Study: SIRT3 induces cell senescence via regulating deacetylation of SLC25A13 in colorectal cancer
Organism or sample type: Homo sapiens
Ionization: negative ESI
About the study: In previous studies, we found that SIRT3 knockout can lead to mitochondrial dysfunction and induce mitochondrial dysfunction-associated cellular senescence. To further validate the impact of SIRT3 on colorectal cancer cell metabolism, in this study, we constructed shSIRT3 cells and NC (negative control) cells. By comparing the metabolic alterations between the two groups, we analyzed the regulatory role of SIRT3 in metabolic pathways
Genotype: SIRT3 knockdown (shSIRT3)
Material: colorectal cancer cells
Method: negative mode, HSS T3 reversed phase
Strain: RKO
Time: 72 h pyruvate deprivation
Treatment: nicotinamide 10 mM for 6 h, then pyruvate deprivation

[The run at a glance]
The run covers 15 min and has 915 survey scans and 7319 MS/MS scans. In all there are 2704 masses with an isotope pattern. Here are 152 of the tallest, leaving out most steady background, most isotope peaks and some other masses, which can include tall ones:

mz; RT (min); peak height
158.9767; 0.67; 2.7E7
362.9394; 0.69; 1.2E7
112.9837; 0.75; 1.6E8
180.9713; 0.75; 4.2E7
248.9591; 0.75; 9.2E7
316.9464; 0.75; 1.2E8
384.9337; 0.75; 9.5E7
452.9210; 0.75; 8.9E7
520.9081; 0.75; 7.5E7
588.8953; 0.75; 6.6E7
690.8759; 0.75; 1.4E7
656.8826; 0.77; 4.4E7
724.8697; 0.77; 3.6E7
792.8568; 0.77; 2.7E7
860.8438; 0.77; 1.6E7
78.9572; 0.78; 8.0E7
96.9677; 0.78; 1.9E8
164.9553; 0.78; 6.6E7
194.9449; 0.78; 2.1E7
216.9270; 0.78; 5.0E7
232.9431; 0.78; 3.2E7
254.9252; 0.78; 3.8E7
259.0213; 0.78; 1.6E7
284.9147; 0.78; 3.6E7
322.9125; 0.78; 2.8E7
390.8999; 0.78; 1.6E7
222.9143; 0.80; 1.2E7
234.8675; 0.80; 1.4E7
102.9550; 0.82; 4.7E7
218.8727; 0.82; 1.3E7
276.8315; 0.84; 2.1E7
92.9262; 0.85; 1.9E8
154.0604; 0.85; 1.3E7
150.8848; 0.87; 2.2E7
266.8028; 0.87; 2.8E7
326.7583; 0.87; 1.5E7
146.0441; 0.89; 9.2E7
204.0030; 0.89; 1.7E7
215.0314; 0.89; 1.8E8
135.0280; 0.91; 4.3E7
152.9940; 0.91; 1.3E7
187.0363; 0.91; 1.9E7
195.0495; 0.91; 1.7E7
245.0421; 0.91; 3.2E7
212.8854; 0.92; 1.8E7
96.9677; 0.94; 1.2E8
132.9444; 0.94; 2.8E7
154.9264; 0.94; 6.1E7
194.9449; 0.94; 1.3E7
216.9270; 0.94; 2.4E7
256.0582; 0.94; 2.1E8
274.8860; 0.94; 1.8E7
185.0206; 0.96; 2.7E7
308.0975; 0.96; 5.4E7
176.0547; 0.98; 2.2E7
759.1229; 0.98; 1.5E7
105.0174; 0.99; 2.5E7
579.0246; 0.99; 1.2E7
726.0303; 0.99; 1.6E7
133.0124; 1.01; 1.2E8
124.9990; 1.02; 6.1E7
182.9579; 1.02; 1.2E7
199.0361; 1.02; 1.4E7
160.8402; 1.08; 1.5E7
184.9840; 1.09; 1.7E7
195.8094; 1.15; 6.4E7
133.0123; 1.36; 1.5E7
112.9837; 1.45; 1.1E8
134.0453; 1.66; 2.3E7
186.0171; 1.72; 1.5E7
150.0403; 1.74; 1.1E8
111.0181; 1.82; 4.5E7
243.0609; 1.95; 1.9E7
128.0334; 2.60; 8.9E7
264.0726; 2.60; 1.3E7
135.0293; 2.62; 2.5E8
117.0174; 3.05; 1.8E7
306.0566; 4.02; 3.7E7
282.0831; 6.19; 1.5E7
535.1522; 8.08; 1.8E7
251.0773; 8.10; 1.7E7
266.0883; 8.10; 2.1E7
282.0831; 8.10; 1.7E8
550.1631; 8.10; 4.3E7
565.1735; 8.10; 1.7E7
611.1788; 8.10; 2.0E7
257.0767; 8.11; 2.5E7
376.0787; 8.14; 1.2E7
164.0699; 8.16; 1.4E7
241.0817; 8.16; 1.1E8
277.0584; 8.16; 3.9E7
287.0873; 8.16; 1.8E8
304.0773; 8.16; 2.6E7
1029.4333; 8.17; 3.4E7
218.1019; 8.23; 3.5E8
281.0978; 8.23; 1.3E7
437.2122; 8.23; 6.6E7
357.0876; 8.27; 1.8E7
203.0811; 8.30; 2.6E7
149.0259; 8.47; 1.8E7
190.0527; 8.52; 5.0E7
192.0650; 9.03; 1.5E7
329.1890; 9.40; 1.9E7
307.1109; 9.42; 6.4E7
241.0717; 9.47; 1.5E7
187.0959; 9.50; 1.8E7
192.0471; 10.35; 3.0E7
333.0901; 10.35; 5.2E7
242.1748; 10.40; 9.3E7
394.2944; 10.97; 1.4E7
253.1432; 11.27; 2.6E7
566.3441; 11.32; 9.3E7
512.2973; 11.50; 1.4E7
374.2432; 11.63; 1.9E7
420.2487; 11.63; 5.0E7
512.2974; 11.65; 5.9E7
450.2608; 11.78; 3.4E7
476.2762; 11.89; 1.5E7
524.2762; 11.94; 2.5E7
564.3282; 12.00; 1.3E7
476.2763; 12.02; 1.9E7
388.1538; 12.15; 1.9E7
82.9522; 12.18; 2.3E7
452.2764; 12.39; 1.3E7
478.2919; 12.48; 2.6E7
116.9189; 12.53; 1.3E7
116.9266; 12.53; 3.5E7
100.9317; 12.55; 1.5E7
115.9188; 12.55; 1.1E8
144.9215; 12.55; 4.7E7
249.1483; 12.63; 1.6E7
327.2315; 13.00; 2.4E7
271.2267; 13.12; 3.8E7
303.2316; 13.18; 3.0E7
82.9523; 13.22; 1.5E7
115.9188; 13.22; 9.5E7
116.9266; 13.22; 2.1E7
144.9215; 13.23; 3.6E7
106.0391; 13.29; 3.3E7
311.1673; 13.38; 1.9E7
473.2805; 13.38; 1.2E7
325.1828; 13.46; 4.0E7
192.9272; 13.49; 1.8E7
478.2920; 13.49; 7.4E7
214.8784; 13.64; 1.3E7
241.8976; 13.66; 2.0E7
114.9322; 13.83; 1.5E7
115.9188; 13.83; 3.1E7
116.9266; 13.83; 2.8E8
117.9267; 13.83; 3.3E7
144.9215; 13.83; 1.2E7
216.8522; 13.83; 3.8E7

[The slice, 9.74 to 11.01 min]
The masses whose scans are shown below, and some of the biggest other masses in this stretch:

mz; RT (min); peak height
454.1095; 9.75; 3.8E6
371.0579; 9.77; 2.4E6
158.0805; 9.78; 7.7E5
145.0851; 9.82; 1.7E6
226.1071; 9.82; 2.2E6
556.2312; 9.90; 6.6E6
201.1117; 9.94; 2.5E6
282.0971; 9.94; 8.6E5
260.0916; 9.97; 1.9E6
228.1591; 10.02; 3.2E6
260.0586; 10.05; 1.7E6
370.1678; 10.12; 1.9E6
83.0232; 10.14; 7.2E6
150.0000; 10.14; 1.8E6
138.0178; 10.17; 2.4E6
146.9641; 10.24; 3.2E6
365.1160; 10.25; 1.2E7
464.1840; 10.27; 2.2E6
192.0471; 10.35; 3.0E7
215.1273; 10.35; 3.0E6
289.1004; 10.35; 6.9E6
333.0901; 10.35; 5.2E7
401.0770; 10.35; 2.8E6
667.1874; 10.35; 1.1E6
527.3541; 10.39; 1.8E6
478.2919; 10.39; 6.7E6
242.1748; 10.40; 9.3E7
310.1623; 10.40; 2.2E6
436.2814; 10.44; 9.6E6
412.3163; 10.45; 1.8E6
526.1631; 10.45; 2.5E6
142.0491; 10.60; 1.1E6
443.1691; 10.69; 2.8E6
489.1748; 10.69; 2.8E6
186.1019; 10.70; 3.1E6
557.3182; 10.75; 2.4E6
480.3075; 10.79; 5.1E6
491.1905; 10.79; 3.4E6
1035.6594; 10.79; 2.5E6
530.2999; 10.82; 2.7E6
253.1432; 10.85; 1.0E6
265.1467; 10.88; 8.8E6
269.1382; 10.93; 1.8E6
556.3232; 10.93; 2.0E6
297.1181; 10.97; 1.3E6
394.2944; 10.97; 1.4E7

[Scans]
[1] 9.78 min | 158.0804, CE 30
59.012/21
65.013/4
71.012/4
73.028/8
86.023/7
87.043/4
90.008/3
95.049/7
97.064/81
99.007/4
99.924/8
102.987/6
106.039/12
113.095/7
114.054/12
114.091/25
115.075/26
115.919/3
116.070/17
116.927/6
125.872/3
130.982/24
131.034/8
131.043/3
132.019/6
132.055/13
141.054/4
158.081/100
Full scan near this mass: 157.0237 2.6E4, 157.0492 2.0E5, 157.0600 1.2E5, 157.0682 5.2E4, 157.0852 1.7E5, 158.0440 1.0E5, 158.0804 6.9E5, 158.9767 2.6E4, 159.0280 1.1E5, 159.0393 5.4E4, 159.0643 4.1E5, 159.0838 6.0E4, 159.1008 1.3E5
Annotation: Losses from the precursor: C2H2O to 116.070, HNCO to 115.075, CO2 to 114.091. Formula: undetermined. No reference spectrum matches.

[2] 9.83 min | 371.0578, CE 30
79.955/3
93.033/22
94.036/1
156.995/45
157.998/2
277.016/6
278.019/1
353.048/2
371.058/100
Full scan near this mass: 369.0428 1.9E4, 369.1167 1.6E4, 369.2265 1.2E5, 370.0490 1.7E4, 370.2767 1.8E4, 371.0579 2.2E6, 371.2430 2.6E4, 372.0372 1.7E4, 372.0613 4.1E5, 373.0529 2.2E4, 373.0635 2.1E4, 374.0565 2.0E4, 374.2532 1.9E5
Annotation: Tentatively 2-[hydroxy-bis(4-hydroxyphenyl)methyl]benzenesulfonic acid, O=S(=O)(O)c1ccccc1C(O)(c1ccc(O)cc1)c1ccc(O)cc1 (C19H16O6S, [M-H]-). Estimated probability 0.59.
Ranked candidates for C19H16O6S [M-H]-: 2-[hydroxy-bis(4-hydroxyphenyl)methyl]benzenesulfonic acid, O=S(=O)(O)c1ccccc1C(O)(c1ccc(O)cc1)c1ccc(O)cc1 59%; other 41%
Fragment ions: 156.995 C6H5O3S-; 277.016 C13H9O5S- loss of C6H6O; 371.058 C19H15O6S- (precursor)

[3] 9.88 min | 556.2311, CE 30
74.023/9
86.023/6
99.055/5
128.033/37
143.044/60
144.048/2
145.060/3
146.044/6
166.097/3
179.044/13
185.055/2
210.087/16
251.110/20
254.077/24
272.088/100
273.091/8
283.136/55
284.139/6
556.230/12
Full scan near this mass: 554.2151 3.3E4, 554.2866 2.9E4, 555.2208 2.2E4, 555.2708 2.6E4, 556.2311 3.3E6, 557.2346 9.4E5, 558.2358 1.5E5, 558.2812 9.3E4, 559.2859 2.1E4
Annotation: Composition C25H38N3O9S-; not identified further. Estimated probability 0.97. Class: Carboxylic acids and derivatives.
Fragment ions: 143.044 C5H7N2O3-; 179.044 C8H7N2O3-; 210.087 C9H12N3O3-; 251.110 C14H19O2S-; 254.077 C10H12N3O5-; 272.088 C10H14N3O6-; 283.136 C15H23O3S-; 556.230 C25H38N3O9S- (precursor)

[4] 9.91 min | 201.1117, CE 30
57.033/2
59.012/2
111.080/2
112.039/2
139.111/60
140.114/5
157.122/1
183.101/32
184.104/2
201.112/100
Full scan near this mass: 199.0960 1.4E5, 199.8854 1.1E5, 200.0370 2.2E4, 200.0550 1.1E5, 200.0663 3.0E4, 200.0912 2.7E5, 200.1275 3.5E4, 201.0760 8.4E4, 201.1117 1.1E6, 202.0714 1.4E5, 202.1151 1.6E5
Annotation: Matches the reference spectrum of Sebacic acid. Formula C10H18O4, ion [M-H]-, structure O=C(O)CCCCCCCCC(=O)O. In shorthand, FA 10:1;O2. Belongs to Fatty Acyls.
Fragment ions: 139.111 C9H15O- loss of CH2O3; 157.122 C9H17O2- loss of CO2; 183.101 C10H15O3- loss of H2O; 201.112 C10H17O4- (precursor)

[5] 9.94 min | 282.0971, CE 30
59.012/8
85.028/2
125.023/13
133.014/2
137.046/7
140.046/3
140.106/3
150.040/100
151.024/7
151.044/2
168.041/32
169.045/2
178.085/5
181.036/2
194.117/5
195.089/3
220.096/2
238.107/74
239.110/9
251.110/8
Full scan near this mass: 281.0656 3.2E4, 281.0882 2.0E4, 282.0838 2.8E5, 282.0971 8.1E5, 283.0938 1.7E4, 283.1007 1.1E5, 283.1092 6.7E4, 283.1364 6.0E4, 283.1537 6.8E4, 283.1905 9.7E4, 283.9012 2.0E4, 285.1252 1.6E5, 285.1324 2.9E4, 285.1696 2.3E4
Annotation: Composition C13H16NO6-; not identified further. Estimated probability 0.92.
Fragment ions: 150.040 C4H8NO5- loss of C9H8O; 151.024 C4H7O6- loss of C9H9N; 168.041 C8H8O4-•; 178.085 C10H12NO2- loss of C3H4O4; 194.117 C11H16NO2- loss of C2O4; 238.107 C12H16NO4- loss of CO2

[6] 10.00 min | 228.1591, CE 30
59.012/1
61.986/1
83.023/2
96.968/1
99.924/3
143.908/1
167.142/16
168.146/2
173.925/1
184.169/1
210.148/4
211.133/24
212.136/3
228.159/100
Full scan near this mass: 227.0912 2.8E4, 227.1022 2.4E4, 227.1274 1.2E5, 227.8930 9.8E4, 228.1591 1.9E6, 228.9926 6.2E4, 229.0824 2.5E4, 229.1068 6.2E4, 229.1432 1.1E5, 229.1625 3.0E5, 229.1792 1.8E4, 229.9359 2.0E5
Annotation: Ion C12H22NO3-, likely [M-H]- of C12H23NO3; structure open. Estimated probability 0.98. Class: Fatty Acyls.
Ranked candidates for C12H23NO3 [M-H]-: 12-amino-12-oxododecanoic acid, NC(=O)CCCCCCCCCCC(=O)O (in silico) 12%; other 88%
Fragment ions: 167.142 C11H19O- loss of CH3NO2; 184.169 C11H22NO- loss of CO2; 210.148 C12H20NO2- loss of H2O; 211.133 C12H19O3- loss of NH3; 228.159 C12H22NO3- (precursor)

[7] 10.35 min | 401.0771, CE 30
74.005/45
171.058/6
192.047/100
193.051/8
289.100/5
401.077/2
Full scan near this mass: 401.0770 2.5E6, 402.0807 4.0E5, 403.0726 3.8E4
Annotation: Likely Penicillin G, CC1(C)SC2C(NC(=O)Cc3ccccc3)C(=O)N2C1C(=O)O or a close isomer (C16H18N2O4S, [M-H+HCOONa]-). Estimated probability 0.84. Class: Peptidomimetics. This ion alone may not settle the call.
Fragment ions: 171.058 C7H11N2OS-; 289.100 C15H17N2O2S- loss of C2HNaO4; 401.077 C17H18N2NaO6S- (precursor)

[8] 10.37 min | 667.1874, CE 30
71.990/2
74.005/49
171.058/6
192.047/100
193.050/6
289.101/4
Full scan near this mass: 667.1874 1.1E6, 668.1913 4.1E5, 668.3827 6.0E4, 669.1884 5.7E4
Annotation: Appears at about the same time as scan 7, and together they fit one molecule, C16H18N2O4S, as [M-H+HCOONa]- there and [2M-H]- here. That would make the ion C32H35N4O8S2-.
Fragment ions: 171.058 C7H11N2OS-; 192.047 C10H10NOS-

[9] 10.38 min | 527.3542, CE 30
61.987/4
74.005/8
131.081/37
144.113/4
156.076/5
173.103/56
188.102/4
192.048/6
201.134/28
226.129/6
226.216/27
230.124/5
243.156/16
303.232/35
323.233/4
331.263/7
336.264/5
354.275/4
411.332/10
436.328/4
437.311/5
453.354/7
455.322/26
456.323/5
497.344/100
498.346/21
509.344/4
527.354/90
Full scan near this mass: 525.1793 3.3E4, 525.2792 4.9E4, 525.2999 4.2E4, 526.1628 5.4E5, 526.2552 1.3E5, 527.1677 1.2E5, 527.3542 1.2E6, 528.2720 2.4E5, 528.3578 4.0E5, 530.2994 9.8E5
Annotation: Ion C25H47N6O6-, likely [M-H]- of C25H48N6O6; structure open. Estimated probability 0.99.
Ranked candidates for C25H48N6O6 [M-H]-: CCCCCCCCCCCCCC(=O)NC(CO)C(=O)NCC(=O)NC(CCCNC(=N)N)C(=O)O (in silico) 8%; CCCCCCCCCCCCCC(=O)NCC(=O)NC(CO)C(=O)NC(CCCNC(=N)N)C(=O)O (in silico) 8%; other 84%
Fragment ions: 144.113 C6H14N3O-; 173.103 C6H13N4O2-; 201.134 C8H17N4O2-; 226.129 C9H16N5O2-; 226.216 C14H28NO-; 230.124 C8H16N5O3-; 243.156 C9H19N6O2-; 303.232 C20H31O2-; 336.264 C19H34N3O2- loss of C6H13N3O4; 411.332 C22H43N4O3- loss of C3H4N2O3; 437.311 C23H41N4O4- loss of C2H6N2O2; 453.354 C23H45N6O3- loss of C2H2O3; 497.344 C24H45N6O5- loss of CH2O; 527.354 C25H47N6O6- (precursor)

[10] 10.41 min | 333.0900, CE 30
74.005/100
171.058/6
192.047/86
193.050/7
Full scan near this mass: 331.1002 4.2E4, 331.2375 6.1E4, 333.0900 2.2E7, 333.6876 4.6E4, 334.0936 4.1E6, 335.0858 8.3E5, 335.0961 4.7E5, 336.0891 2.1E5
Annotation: Comes out with scan 7, and together they fit one molecule, C16H18N2O4S, as [M-H+HCOONa]- there and [M-H]- here. Penicillin G, C16H18N2O4S, [M-H]-, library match (level 2). SMILES CC1(C)SC2C(NC(=O)Cc3ccccc3)C(=O)N2C1C(=O)O. Class: Carboxylic acids and derivatives.
Fragment ions: 171.058 C7H11N2OS- loss of C9H6O3; 192.047 C10H10NOS- loss of C6H7NO3

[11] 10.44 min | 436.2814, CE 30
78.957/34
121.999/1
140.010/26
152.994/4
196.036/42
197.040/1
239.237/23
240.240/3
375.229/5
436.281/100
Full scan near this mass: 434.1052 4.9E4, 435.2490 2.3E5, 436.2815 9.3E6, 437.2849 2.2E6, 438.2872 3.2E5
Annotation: Composition C21H43NO6P-; not identified further. Estimated probability 1.00. Class: Glycerophospholipids.
Fragment ions: 140.010 C2H7NO4P-; 152.994 C3H6O5P-; 196.036 C5H11NO5P-; 239.237 C16H31O- loss of C5H12NO5P; 436.281 C21H43NO6P- (precursor)

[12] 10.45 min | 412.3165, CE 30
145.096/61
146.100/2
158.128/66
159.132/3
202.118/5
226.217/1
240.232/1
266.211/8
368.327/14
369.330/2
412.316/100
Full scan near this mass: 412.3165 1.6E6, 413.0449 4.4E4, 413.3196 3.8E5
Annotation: Ion C22H42N3O4-, likely [M-H]- of C22H43N3O4; structure open. Estimated probability 0.99. Class: Carboxylic acids and derivatives.
Ranked candidates for C22H43N3O4 [M-H]-: CCCCCCCCCCCCCC(=O)NCC(=O)NC(CCCCN)C(=O)O (in silico) 17%; CC(C)CCCCCCCCCCC(=O)NCC(=O)NC(CCCCN)C(=O)O (in silico) 3%; other 80%
Fragment ions: 145.096 C6H13N2O2-; 158.128 C7H16N3O-; 202.118 C8H16N3O3-; 266.211 C16H28NO2- loss of C6H14N2O2; 368.327 C21H42N3O2- loss of CO2; 412.316 C22H42N3O4- (precursor)

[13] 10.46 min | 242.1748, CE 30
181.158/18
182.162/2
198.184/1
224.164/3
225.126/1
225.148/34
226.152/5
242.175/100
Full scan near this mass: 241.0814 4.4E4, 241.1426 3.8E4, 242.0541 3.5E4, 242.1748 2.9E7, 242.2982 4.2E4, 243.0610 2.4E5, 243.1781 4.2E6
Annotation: Ion C13H24NO3-, likely [M-H]- of C13H25NO3; structure open. Estimated probability 0.99. Class: Fatty Acyls.
Ranked candidates for C13H25NO3 [M-H]-: 13-amino-13-oxotridecanoic acid, NC(=O)CCCCCCCCCCCC(=O)O (in silico) 17%; other 83%
Fragment ions: 181.158 C12H21O- loss of CH3NO2; 224.164 C13H22NO2- loss of H2O; 225.148 C13H21O3- loss of NH3; 242.175 C13H24NO3- (precursor)

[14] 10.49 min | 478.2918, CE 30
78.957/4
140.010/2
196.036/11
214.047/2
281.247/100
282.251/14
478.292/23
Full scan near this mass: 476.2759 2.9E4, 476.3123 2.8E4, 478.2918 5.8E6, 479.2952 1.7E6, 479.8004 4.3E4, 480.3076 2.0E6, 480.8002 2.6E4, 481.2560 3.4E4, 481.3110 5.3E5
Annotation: lysophosphatidylethanolamine; LPE 18:1; C23H46NO7P; [M-H]-.
Fragment ions: 196.036 C5H11NO5P-; 281.247 C18H33O2- loss of C5H12NO5P; 478.292 C23H45NO7P- (precursor)

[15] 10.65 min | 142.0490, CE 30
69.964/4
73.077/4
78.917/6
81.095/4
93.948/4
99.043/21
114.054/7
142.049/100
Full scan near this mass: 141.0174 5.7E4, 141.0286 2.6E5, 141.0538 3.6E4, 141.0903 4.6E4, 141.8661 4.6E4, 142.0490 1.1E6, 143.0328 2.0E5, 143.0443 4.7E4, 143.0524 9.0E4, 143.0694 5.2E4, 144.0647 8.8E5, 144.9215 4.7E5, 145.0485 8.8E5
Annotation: Losses from the precursor: CO to 114.054, HNCO to 99.043. Formula: undetermined. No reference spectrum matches.

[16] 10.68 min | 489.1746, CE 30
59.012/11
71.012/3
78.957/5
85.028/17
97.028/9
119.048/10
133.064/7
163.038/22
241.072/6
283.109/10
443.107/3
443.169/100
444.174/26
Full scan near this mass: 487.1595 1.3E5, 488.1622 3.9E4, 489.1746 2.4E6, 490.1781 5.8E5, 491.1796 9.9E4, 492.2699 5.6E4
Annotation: Composition C25H29O10-; not identified further. Estimated probability 0.98.
Fragment ions: 163.038 C9H7O3-; 443.169 C24H27O8- loss of CH2O2

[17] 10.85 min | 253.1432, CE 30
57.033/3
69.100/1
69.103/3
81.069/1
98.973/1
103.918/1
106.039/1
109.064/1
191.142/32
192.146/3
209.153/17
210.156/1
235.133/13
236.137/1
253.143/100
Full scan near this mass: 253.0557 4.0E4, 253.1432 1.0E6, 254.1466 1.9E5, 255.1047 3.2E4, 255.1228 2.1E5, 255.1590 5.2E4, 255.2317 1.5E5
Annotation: Ion C14H21O4-, likely [M-H]- of C14H22O4; structure open. Estimated probability 0.99.
Fragment ions: 191.142 C13H19O- loss of CH2O3; 209.153 C13H21O2- loss of CO2; 235.133 C14H19O3- loss of H2O; 253.143 C14H21O4- (precursor)

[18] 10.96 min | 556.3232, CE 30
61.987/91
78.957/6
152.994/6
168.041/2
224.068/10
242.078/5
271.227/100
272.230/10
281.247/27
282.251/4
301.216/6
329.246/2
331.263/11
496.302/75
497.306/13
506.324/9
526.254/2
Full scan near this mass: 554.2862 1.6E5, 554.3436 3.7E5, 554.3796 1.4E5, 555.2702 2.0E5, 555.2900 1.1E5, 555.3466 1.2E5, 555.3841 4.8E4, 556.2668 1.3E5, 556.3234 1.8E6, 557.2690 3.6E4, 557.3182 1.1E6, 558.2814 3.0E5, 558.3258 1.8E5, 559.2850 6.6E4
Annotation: Composition C25H51NO10P-; not identified further. Estimated probability 0.99. Class: Glycerophospholipids.
Fragment ions: 152.994 C3H6O5P-; 224.068 C7H15NO5P-; 242.078 C7H17NO6P-; 271.227 C16H31O3-; 281.247 C18H33O2-; 301.216 C20H29O2-; 331.263 C22H35O2-; 496.302 C23H47NO8P- loss of C2H4O2

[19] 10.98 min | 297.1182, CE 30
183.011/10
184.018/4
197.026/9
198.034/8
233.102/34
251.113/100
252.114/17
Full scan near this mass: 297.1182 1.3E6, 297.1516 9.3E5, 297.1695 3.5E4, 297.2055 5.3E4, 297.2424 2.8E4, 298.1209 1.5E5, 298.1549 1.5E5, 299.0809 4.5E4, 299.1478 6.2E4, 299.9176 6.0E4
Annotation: Best ion formula, uncertain: C11H21O9-. This ion alone may not settle the call. Estimated probability 0.89.
Fragment ions: 233.102 C10H17O6- loss of CH2O2 + H2O; 251.113 C10H19O7- loss of CH2O2

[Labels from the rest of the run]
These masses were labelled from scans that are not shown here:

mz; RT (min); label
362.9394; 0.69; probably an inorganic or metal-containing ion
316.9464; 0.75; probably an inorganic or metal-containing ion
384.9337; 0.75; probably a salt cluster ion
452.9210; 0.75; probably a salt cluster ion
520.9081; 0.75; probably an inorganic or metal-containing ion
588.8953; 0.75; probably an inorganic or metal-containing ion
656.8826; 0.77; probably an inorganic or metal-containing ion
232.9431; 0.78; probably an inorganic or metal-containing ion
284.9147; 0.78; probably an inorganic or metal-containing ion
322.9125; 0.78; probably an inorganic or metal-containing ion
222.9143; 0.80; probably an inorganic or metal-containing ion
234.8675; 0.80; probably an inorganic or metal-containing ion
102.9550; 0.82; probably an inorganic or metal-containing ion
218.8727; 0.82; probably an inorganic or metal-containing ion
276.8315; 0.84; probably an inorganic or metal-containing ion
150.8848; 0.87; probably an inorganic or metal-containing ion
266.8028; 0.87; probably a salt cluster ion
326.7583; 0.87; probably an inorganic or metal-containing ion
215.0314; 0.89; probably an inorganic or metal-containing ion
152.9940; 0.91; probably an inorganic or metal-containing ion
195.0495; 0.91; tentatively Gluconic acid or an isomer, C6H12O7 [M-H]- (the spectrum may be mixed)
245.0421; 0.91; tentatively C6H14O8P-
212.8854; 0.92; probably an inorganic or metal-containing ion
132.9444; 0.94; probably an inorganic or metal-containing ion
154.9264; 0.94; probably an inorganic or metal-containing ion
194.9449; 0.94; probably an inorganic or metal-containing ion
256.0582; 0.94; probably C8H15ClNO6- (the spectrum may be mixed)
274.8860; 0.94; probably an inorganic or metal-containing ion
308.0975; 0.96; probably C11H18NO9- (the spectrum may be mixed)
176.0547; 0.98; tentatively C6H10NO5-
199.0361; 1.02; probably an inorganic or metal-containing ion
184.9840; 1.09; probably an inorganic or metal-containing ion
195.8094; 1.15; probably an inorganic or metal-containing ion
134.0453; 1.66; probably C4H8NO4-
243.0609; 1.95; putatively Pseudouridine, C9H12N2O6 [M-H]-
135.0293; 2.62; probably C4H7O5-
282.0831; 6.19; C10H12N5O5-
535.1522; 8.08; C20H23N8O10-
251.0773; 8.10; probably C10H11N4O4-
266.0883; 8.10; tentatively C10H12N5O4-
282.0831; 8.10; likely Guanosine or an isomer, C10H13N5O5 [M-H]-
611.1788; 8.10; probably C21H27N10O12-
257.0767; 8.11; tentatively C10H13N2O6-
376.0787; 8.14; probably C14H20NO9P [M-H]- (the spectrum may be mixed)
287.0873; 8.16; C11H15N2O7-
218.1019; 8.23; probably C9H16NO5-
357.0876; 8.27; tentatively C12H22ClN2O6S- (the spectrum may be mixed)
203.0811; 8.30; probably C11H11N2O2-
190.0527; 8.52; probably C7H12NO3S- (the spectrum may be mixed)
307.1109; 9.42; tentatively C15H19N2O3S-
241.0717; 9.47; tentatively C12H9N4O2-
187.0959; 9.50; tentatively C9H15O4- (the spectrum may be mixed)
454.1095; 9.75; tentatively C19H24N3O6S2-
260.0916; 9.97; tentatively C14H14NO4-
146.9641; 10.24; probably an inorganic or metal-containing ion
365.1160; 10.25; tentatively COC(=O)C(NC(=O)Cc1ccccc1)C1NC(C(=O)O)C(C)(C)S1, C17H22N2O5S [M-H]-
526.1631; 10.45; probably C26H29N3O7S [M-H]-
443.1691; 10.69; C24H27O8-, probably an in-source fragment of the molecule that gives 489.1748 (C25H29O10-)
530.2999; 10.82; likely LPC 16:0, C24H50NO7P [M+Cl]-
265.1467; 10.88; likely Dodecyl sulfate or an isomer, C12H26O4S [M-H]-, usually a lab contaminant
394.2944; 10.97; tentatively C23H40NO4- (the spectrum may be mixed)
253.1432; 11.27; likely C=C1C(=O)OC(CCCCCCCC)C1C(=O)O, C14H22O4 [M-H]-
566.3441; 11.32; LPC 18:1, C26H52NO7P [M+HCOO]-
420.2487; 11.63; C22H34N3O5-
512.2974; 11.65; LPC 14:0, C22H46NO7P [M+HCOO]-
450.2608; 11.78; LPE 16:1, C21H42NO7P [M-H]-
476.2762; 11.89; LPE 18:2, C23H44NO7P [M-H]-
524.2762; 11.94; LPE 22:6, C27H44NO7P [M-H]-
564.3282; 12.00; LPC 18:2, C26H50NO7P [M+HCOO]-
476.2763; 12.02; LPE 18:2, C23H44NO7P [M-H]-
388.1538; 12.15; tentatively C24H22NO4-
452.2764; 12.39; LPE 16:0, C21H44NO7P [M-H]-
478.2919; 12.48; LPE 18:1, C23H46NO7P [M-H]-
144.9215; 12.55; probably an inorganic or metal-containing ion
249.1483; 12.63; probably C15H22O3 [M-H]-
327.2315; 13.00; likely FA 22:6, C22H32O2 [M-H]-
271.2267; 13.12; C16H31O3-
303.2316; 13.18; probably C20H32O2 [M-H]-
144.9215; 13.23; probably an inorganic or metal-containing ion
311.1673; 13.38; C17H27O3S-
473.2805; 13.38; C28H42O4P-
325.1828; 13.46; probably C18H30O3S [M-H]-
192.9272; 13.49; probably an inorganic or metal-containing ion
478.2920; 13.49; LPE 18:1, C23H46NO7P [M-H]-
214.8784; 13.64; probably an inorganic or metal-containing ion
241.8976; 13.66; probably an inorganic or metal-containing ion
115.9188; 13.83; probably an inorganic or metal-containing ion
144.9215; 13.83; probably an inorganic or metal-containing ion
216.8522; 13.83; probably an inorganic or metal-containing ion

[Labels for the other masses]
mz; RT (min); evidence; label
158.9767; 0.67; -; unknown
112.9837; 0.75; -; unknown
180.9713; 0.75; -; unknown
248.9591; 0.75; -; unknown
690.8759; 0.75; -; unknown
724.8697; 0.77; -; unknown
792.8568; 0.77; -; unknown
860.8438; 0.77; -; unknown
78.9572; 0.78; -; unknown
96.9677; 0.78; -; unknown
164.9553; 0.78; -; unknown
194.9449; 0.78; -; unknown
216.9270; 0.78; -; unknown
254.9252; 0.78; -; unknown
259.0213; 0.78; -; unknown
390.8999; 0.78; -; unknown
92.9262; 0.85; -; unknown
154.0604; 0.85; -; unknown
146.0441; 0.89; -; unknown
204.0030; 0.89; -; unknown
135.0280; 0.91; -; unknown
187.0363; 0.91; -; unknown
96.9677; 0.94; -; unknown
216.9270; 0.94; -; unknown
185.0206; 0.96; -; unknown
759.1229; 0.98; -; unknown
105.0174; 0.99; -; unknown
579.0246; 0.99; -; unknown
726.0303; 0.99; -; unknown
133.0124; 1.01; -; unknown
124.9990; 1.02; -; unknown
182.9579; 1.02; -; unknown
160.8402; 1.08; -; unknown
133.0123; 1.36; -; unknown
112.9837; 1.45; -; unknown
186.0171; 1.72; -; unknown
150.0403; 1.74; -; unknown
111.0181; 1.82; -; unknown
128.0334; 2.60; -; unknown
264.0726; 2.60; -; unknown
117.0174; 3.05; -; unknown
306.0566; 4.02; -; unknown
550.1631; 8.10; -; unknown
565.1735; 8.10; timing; probably [2M-H]- of the molecule that gives 282.0831 (likely Guanosine or an isomer)
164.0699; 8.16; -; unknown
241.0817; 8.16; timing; probably [M-H]- of the molecule that gives 287.0873 (C10H14N2O5)
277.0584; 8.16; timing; probably [M+Cl]- of the molecule that gives 287.0873 (C10H14N2O5)
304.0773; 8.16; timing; probably [M+NO3]- of the molecule that gives 287.0873 (C10H14N2O5)
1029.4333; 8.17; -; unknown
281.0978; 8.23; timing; probably [M+NO3]- of the molecule that gives 218.1019 (C9H17NO5)
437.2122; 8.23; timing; probably [2M-H]- of the molecule that gives 218.1019 (C9H17NO5)
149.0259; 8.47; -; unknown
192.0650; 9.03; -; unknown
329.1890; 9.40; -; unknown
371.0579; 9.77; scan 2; tentatively 2-[hydroxy-bis(4-hydroxyphenyl)methyl]benzenesulfonic acid, C19H16O6S [M-H]-, usually a lab contaminant
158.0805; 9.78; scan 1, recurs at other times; unknown (perhaps background, or a peak's tail)
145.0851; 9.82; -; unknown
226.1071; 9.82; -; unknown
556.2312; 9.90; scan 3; C25H38N3O9S-
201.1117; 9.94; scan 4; putatively Sebacic acid, C10H18O4 [M-H]-
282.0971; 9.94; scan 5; C13H16NO6-
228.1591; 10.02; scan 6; probably C12H23NO3 [M-H]-
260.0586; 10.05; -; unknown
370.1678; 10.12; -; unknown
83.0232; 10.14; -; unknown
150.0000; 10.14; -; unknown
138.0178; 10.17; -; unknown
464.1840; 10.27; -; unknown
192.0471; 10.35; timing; probably an in-source fragment of the molecule that gives 333.0901 (putatively Penicillin G)
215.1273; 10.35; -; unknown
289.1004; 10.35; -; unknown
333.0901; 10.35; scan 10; putatively Penicillin G, C16H18N2O4S [M-H]-
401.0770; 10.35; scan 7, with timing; probably [M-H+HCOONa]- of the molecule that gives 333.0901 (putatively Penicillin G)
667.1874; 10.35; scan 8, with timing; probably [2M-H]- of the molecule that gives 333.0901 (putatively Penicillin G)
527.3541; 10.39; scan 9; probably C25H48N6O6 [M-H]-
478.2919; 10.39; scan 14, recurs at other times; LPE 18:1, C23H46NO7P [M-H]- (perhaps background, or a peak's tail)
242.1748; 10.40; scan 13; probably C13H25NO3 [M-H]-
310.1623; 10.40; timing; probably [M-H+HCOONa]- of the molecule that gives 242.1748 (C13H25NO3)
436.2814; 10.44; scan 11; C21H43NO6P-
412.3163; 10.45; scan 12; probably C22H43N3O4 [M-H]-
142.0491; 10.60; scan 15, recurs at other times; unknown (perhaps background, or a peak's tail)
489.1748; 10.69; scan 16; C25H29O10-
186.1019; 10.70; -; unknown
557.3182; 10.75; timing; probably [M+NO3]- of the molecule that gives 530.2999 (likely LPC 16:0)
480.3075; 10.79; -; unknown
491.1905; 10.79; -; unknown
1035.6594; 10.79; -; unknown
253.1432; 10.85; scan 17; probably C14H22O4 [M-H]-
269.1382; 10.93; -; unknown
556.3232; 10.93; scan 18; C25H51NO10P-
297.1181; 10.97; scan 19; tentatively C11H21O9-
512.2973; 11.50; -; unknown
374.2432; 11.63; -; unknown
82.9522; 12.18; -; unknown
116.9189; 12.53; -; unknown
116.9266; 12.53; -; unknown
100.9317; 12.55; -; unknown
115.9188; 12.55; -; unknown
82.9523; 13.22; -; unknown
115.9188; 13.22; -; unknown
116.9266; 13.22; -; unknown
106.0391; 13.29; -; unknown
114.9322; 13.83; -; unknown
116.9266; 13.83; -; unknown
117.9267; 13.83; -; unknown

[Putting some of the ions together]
- At 8.10 min, 2 masses probably come from one molecule, likely Guanosine or an isomer (C10H13N5O5): 282.0831 [M-H]- and 565.1735 [2M-H]-.
- At 8.16 min, 4 masses probably come from one molecule, C10H14N2O5: 287.0873 [M+HCOO]-, 241.0817 [M-H]-, 277.0584 [M+Cl]- and 304.0773 [M+NO3]-.
- At 8.23 min, 3 masses probably come from one molecule, C9H17NO5: 218.1019 [M-H]-, 281.0978 [M+NO3]- and 437.2122 [2M-H]-.
- At 10.35 min, 4 masses probably come from one molecule, putatively Penicillin G (C16H18N2O4S): 333.0901 [M-H]-, 401.0770 [M-H+HCOONa]-, 667.1874 [2M-H]- and 192.0471 fragment.
- At 10.40 min, 2 masses probably come from one molecule, C13H25NO3: 242.1748 [M-H]- and 310.1623 [M-H+HCOONa]-.
- At 10.82 min, 2 masses probably come from one molecule, likely LPC 16:0 (C24H50NO7P): 530.2999 [M+Cl]- and 557.3182 [M+NO3]-.